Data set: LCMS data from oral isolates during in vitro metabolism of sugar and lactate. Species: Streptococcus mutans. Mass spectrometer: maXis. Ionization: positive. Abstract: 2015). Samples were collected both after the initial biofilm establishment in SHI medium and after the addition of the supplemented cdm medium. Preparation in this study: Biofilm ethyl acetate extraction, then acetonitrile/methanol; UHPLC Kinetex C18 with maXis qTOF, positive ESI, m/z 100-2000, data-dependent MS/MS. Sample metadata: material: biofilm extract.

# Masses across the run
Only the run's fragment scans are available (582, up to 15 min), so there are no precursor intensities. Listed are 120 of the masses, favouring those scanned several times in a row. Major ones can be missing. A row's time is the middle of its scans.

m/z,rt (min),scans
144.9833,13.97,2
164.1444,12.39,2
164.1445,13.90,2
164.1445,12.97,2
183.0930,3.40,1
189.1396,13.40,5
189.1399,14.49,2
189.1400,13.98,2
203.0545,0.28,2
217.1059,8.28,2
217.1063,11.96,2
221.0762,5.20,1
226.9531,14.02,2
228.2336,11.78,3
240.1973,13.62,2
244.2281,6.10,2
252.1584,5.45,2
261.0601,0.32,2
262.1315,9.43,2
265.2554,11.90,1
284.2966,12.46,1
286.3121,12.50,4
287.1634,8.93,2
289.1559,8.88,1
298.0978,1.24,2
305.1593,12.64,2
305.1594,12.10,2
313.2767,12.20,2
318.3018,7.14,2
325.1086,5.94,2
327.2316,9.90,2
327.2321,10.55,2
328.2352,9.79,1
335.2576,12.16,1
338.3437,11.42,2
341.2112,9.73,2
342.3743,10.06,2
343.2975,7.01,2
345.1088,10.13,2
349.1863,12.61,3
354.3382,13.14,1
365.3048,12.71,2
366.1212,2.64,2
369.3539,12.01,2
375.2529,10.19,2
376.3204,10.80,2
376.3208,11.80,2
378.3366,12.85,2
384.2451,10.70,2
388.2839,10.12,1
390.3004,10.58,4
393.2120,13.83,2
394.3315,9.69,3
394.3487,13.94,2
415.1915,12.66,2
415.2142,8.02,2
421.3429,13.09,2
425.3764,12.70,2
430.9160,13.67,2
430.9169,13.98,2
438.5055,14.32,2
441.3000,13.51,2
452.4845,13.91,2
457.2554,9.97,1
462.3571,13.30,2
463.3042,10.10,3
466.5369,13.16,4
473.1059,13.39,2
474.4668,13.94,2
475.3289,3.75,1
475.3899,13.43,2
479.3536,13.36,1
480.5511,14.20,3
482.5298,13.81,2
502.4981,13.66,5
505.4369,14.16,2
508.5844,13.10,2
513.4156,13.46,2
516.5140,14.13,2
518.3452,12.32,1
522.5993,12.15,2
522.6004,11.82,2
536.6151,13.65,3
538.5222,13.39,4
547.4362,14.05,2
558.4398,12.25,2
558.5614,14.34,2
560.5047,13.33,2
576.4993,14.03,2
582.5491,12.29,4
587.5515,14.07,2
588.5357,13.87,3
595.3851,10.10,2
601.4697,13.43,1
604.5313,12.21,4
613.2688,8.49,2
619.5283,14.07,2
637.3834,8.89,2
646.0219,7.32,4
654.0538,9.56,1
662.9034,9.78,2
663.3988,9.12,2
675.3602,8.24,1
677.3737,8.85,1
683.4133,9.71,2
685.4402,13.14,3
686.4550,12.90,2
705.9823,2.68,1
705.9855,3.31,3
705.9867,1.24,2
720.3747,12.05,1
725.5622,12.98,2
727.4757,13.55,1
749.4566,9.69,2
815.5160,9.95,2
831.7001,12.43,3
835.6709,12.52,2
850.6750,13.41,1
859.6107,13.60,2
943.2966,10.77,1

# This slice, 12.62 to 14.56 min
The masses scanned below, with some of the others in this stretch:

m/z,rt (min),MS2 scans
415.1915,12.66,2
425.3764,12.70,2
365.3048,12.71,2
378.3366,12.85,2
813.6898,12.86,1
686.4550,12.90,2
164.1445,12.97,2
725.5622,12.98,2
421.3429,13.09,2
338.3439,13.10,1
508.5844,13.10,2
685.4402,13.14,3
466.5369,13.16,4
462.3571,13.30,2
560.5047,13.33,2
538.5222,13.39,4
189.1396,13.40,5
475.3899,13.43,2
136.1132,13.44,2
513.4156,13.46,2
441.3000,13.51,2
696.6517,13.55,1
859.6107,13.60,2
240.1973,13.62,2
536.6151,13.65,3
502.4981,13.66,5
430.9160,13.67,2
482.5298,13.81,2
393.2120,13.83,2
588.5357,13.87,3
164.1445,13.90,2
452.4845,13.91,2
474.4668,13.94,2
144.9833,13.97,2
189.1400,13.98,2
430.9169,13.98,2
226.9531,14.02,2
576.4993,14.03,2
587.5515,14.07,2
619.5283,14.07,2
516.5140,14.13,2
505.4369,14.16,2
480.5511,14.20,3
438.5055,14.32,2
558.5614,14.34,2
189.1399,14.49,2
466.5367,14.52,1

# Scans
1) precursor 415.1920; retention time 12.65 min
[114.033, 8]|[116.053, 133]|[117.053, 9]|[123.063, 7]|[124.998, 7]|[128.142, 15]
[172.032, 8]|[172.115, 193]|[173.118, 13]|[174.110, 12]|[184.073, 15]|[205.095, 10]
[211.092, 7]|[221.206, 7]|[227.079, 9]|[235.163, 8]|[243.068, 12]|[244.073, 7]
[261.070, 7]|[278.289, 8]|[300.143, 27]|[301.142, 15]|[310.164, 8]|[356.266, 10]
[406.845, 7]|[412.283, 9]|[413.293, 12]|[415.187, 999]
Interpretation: Best ion formula, uncertain: C18H36N2NaOS3+.
Structure candidates for C18H36N2OS3 [M+Na]+, most likely first:
  CCCCN(CCCC)C(=S)S(=O)C(=S)N(CCCC)CCCC (in silico) 0.16
  none of these 0.84
Annotated peaks:
  116.053 = C5H10NS+
  128.142 = C8H18N+
  172.115 = C9H18NS+
  301.142 = C14H25N2OS2+
  415.187 = C18H36N2NaOS3+ precursor

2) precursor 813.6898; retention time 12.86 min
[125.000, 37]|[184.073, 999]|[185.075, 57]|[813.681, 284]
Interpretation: Lipid SM 42:2;O2 (C47H93N2O6P, [M+H]+); chains and positions are not fixed.

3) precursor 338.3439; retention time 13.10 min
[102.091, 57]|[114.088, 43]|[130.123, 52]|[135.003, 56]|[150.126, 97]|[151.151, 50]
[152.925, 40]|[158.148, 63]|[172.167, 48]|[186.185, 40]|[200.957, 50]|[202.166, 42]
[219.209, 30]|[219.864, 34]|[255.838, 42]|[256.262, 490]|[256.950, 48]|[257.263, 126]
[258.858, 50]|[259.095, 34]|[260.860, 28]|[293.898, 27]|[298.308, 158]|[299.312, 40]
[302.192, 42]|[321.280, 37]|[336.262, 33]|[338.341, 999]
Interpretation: The ion is C22H44NO+.
Annotated peaks:
  102.091 = C5H12NO+
  130.123 = C7H16NO+
  150.126 = C10H16N+
  186.185 = C11H24NO+
  256.262 = C16H34NO+ (loss of C6H10)
  298.308 = C19H40NO+ (loss of C3H4)
  338.341 = C22H44NO+ precursor

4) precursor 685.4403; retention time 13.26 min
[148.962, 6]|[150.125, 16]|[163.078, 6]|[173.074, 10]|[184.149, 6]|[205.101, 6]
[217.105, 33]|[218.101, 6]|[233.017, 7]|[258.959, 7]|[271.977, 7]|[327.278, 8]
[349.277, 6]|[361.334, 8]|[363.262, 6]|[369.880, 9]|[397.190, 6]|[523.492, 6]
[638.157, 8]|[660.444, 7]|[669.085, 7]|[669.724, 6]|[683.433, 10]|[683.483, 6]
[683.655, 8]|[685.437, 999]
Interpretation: Best ion formula, uncertain: C42H63NaO4P+. Another ion of the same compound would help confirm this.

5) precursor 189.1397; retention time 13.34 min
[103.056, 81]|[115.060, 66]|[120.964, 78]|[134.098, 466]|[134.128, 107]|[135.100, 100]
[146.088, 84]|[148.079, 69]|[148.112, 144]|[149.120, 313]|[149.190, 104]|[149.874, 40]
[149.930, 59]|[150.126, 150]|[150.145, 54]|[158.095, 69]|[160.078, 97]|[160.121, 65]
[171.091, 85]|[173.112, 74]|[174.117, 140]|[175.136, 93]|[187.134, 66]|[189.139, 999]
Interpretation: Best ion formula, uncertain: C12H17N2+.

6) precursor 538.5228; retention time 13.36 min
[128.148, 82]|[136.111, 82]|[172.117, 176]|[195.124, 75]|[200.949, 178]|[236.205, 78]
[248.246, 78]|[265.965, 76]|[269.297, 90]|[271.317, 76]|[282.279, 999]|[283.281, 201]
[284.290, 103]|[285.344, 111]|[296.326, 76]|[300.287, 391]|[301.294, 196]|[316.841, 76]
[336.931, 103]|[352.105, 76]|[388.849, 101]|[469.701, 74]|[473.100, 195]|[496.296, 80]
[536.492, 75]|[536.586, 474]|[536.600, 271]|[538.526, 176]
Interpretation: Best ion formula, uncertain: C34H68NO3+.

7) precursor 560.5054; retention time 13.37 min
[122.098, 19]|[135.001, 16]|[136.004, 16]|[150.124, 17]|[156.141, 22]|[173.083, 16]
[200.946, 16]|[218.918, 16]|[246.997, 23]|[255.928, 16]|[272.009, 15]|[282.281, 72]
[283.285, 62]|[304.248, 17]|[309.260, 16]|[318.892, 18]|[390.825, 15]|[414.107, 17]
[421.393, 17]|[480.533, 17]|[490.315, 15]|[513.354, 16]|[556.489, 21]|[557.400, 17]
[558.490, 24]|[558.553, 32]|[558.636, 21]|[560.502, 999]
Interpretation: The ion is C34H67NNaO3+. Another ion of the same compound would help confirm this.

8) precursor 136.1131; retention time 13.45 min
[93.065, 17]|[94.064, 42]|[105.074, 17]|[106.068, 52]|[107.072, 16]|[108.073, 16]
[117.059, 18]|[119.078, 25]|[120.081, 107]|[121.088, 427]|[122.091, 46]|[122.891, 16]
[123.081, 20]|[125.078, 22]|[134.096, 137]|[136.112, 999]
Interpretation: The ion is C9H14N+. A better scan would help confirm this.
Annotated peaks:
  94.064 = C6H8N+ (loss of C3H6)
  120.081 = C8H10N+ (loss of CH4)
  136.112 = C9H14N+ precursor

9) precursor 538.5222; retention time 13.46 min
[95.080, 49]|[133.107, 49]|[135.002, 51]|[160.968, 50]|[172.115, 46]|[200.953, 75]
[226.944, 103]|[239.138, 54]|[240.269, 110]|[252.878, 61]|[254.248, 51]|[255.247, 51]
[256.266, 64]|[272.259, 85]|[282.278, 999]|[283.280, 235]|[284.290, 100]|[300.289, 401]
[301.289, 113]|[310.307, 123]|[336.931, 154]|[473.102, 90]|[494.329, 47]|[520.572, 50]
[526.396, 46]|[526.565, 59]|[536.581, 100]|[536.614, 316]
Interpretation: Tentatively the lipid Cer 34:1;O2 (C34H67NO3, [M+H]+).
Annotated peaks:
  240.269 = C16H34N+
  254.248 = C16H32NO+
  256.266 = C16H34NO+
  272.259 = C16H34NO2+
  282.278 = C18H36NO+
  300.289 = C18H38NO2+
  310.307 = C20H40NO+

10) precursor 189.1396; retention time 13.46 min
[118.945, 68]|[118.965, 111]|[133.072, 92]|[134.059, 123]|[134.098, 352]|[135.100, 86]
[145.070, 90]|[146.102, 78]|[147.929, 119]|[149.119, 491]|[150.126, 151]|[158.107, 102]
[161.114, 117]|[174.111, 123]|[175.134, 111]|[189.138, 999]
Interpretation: The ion is C12H17N2+. A better scan would help confirm this.

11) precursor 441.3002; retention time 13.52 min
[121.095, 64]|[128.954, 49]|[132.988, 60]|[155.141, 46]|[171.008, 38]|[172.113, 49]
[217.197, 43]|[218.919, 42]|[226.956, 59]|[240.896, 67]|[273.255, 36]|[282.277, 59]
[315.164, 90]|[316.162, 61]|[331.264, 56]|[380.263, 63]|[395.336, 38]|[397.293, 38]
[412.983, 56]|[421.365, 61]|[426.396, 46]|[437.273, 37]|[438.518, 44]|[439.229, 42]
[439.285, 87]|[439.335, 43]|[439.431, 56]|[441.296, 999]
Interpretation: Best ion formula, uncertain: C26H42NaO4+. Another ion of the same compound would help confirm this.

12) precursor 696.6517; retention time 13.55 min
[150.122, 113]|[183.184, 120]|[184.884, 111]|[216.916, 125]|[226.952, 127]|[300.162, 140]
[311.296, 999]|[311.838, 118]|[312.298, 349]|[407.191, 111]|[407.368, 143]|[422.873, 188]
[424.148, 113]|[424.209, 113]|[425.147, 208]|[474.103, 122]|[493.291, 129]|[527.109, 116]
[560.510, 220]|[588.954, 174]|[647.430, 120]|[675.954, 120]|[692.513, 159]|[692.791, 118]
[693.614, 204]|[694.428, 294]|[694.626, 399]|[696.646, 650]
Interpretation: Best ion formula, uncertain: C43H86NO5+. Some main peaks are unassigned, so the spectrum may be mixed.

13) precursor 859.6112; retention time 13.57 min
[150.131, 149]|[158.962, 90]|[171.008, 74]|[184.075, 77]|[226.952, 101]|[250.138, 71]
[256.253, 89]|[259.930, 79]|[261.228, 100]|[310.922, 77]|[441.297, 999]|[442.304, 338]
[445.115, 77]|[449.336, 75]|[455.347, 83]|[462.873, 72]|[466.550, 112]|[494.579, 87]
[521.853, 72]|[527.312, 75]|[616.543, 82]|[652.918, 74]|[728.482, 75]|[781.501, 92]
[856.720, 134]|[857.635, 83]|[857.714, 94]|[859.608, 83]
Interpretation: The ion is C52H84NaO8+. A better scan would help confirm this.
Annotated peaks:
  527.312 = C33H44NaO4+
  859.608 = C52H84NaO8+ precursor

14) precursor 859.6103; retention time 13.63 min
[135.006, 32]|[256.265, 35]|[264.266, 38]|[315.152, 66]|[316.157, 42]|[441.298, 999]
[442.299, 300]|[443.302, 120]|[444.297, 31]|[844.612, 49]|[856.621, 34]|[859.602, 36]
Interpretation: The ion is C52H84NaO8+. Class: Benzene and substituted derivatives.

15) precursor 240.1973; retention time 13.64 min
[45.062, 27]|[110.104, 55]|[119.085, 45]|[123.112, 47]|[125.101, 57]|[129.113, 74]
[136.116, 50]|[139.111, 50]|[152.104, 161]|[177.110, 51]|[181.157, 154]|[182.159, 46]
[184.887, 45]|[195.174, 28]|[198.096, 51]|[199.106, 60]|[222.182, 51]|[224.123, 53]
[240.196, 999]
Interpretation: Best ion formula, uncertain: C14H26NO2+. A better scan would help confirm this.

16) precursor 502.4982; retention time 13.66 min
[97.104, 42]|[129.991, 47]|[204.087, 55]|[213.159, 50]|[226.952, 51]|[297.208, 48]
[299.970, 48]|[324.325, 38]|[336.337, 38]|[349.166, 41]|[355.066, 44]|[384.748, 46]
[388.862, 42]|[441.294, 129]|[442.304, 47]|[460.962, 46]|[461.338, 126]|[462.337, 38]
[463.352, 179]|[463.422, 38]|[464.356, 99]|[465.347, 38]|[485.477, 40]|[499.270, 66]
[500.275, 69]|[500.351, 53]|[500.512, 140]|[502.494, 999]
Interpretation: Best ion formula, uncertain: C32H65NNaO+. Another ion of the same compound would help confirm this.

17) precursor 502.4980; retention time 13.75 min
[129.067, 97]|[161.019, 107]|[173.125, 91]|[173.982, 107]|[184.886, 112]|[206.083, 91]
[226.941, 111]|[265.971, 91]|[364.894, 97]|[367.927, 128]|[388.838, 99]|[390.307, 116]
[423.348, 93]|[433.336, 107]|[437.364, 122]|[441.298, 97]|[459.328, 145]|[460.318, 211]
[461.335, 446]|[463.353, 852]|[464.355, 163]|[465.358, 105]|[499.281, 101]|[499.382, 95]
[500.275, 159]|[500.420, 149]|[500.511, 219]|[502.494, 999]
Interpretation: Best ion formula, uncertain: C32H65NNaO+. Another ion of the same compound would help confirm this. Some main peaks are unassigned, so the spectrum may be mixed.

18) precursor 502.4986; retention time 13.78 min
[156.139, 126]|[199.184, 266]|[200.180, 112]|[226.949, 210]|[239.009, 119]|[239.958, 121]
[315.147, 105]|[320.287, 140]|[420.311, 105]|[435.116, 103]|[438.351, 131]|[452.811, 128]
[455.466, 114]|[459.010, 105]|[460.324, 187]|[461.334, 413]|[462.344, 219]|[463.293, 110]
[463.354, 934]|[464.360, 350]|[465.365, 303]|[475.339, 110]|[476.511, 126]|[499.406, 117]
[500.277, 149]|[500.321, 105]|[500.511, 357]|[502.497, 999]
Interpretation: Best ion formula, uncertain: C32H65NNaO+. Another ion of the same compound would help confirm this. Some main peaks are unassigned, so the spectrum may be mixed.

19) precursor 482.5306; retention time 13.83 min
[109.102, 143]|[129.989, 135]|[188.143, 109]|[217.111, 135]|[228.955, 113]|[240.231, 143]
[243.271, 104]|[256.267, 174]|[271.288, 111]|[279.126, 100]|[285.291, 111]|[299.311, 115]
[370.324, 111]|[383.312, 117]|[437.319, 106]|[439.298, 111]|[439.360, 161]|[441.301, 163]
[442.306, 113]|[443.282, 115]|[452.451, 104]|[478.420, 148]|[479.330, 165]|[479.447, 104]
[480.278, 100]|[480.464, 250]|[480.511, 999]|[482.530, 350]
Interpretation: Candidate ion formulas, none certain: C32H68NO+ 0.09. Low-mass fragments fit 109.102 C8H13+.

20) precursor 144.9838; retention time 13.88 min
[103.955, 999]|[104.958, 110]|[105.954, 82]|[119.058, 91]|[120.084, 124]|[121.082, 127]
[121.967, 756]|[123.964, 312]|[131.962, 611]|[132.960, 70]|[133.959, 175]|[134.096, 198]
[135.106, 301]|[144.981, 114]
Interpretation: Reads as inorganic or metal-containing ion.

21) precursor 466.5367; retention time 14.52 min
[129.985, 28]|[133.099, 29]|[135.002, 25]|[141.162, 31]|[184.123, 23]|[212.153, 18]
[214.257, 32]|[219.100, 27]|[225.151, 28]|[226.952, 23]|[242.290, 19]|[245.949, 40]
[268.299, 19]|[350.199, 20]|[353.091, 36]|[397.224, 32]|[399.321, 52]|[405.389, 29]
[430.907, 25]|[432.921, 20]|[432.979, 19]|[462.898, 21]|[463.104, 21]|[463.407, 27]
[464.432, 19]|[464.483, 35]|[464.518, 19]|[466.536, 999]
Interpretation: Best ion formula, uncertain: C32H68N+. A better scan would help confirm this.

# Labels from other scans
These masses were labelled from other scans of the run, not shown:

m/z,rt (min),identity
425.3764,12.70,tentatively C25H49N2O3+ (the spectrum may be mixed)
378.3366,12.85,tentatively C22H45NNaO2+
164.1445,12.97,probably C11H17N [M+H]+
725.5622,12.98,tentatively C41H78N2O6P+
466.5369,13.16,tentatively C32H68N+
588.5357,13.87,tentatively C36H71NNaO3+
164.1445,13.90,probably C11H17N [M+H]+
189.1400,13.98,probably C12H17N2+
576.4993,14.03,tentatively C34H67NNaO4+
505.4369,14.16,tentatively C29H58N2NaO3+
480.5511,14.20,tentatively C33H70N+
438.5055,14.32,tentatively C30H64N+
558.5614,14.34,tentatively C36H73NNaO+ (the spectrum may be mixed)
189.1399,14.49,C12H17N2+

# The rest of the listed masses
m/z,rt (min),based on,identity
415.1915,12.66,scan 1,tentatively C18H36N2NaOS3+
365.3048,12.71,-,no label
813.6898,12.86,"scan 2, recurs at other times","SM 42:2;O2, C47H93N2O6P [M+H]+ (perhaps background, or a peak's tail)"
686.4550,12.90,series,"probably an ethoxylated polymer, one of a series 44.026 Da apart in neutral mass"
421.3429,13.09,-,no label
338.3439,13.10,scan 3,C22H44NO+
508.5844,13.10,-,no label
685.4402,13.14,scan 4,tentatively C42H63NaO4P+
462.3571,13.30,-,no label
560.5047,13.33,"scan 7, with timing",probably [M+Na]+ of the molecule that gives 538.5222 (tentatively Cer 34:1;O2)
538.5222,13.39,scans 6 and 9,"tentatively Cer 34:1;O2, C34H67NO3 [M+H]+"
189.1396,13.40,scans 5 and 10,tentatively C12H17N2+
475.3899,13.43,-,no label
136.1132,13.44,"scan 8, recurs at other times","probably C9H14N+ (perhaps background, or a peak's tail)"
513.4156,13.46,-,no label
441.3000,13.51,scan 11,tentatively C26H42NaO4+
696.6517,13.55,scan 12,tentatively C43H86NO5+ (the spectrum may be mixed)
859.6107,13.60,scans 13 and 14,probably C52H84NaO8+
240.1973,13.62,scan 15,tentatively C14H26NO2+
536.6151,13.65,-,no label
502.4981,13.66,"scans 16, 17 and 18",tentatively C32H65NNaO+
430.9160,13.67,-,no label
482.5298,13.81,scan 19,no label
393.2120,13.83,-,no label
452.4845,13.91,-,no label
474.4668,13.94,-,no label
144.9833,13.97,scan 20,probably an inorganic or metal-containing ion
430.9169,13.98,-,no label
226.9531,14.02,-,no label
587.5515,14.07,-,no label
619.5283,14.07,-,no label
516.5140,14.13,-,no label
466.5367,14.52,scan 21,tentatively C32H68N+

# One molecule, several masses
- At 13.39 min, 2 masses probably come from one molecule, tentatively Cer 34:1;O2 (C34H67NO3): 538.5222 [M+H]+ and 560.5047 [M+Na]+.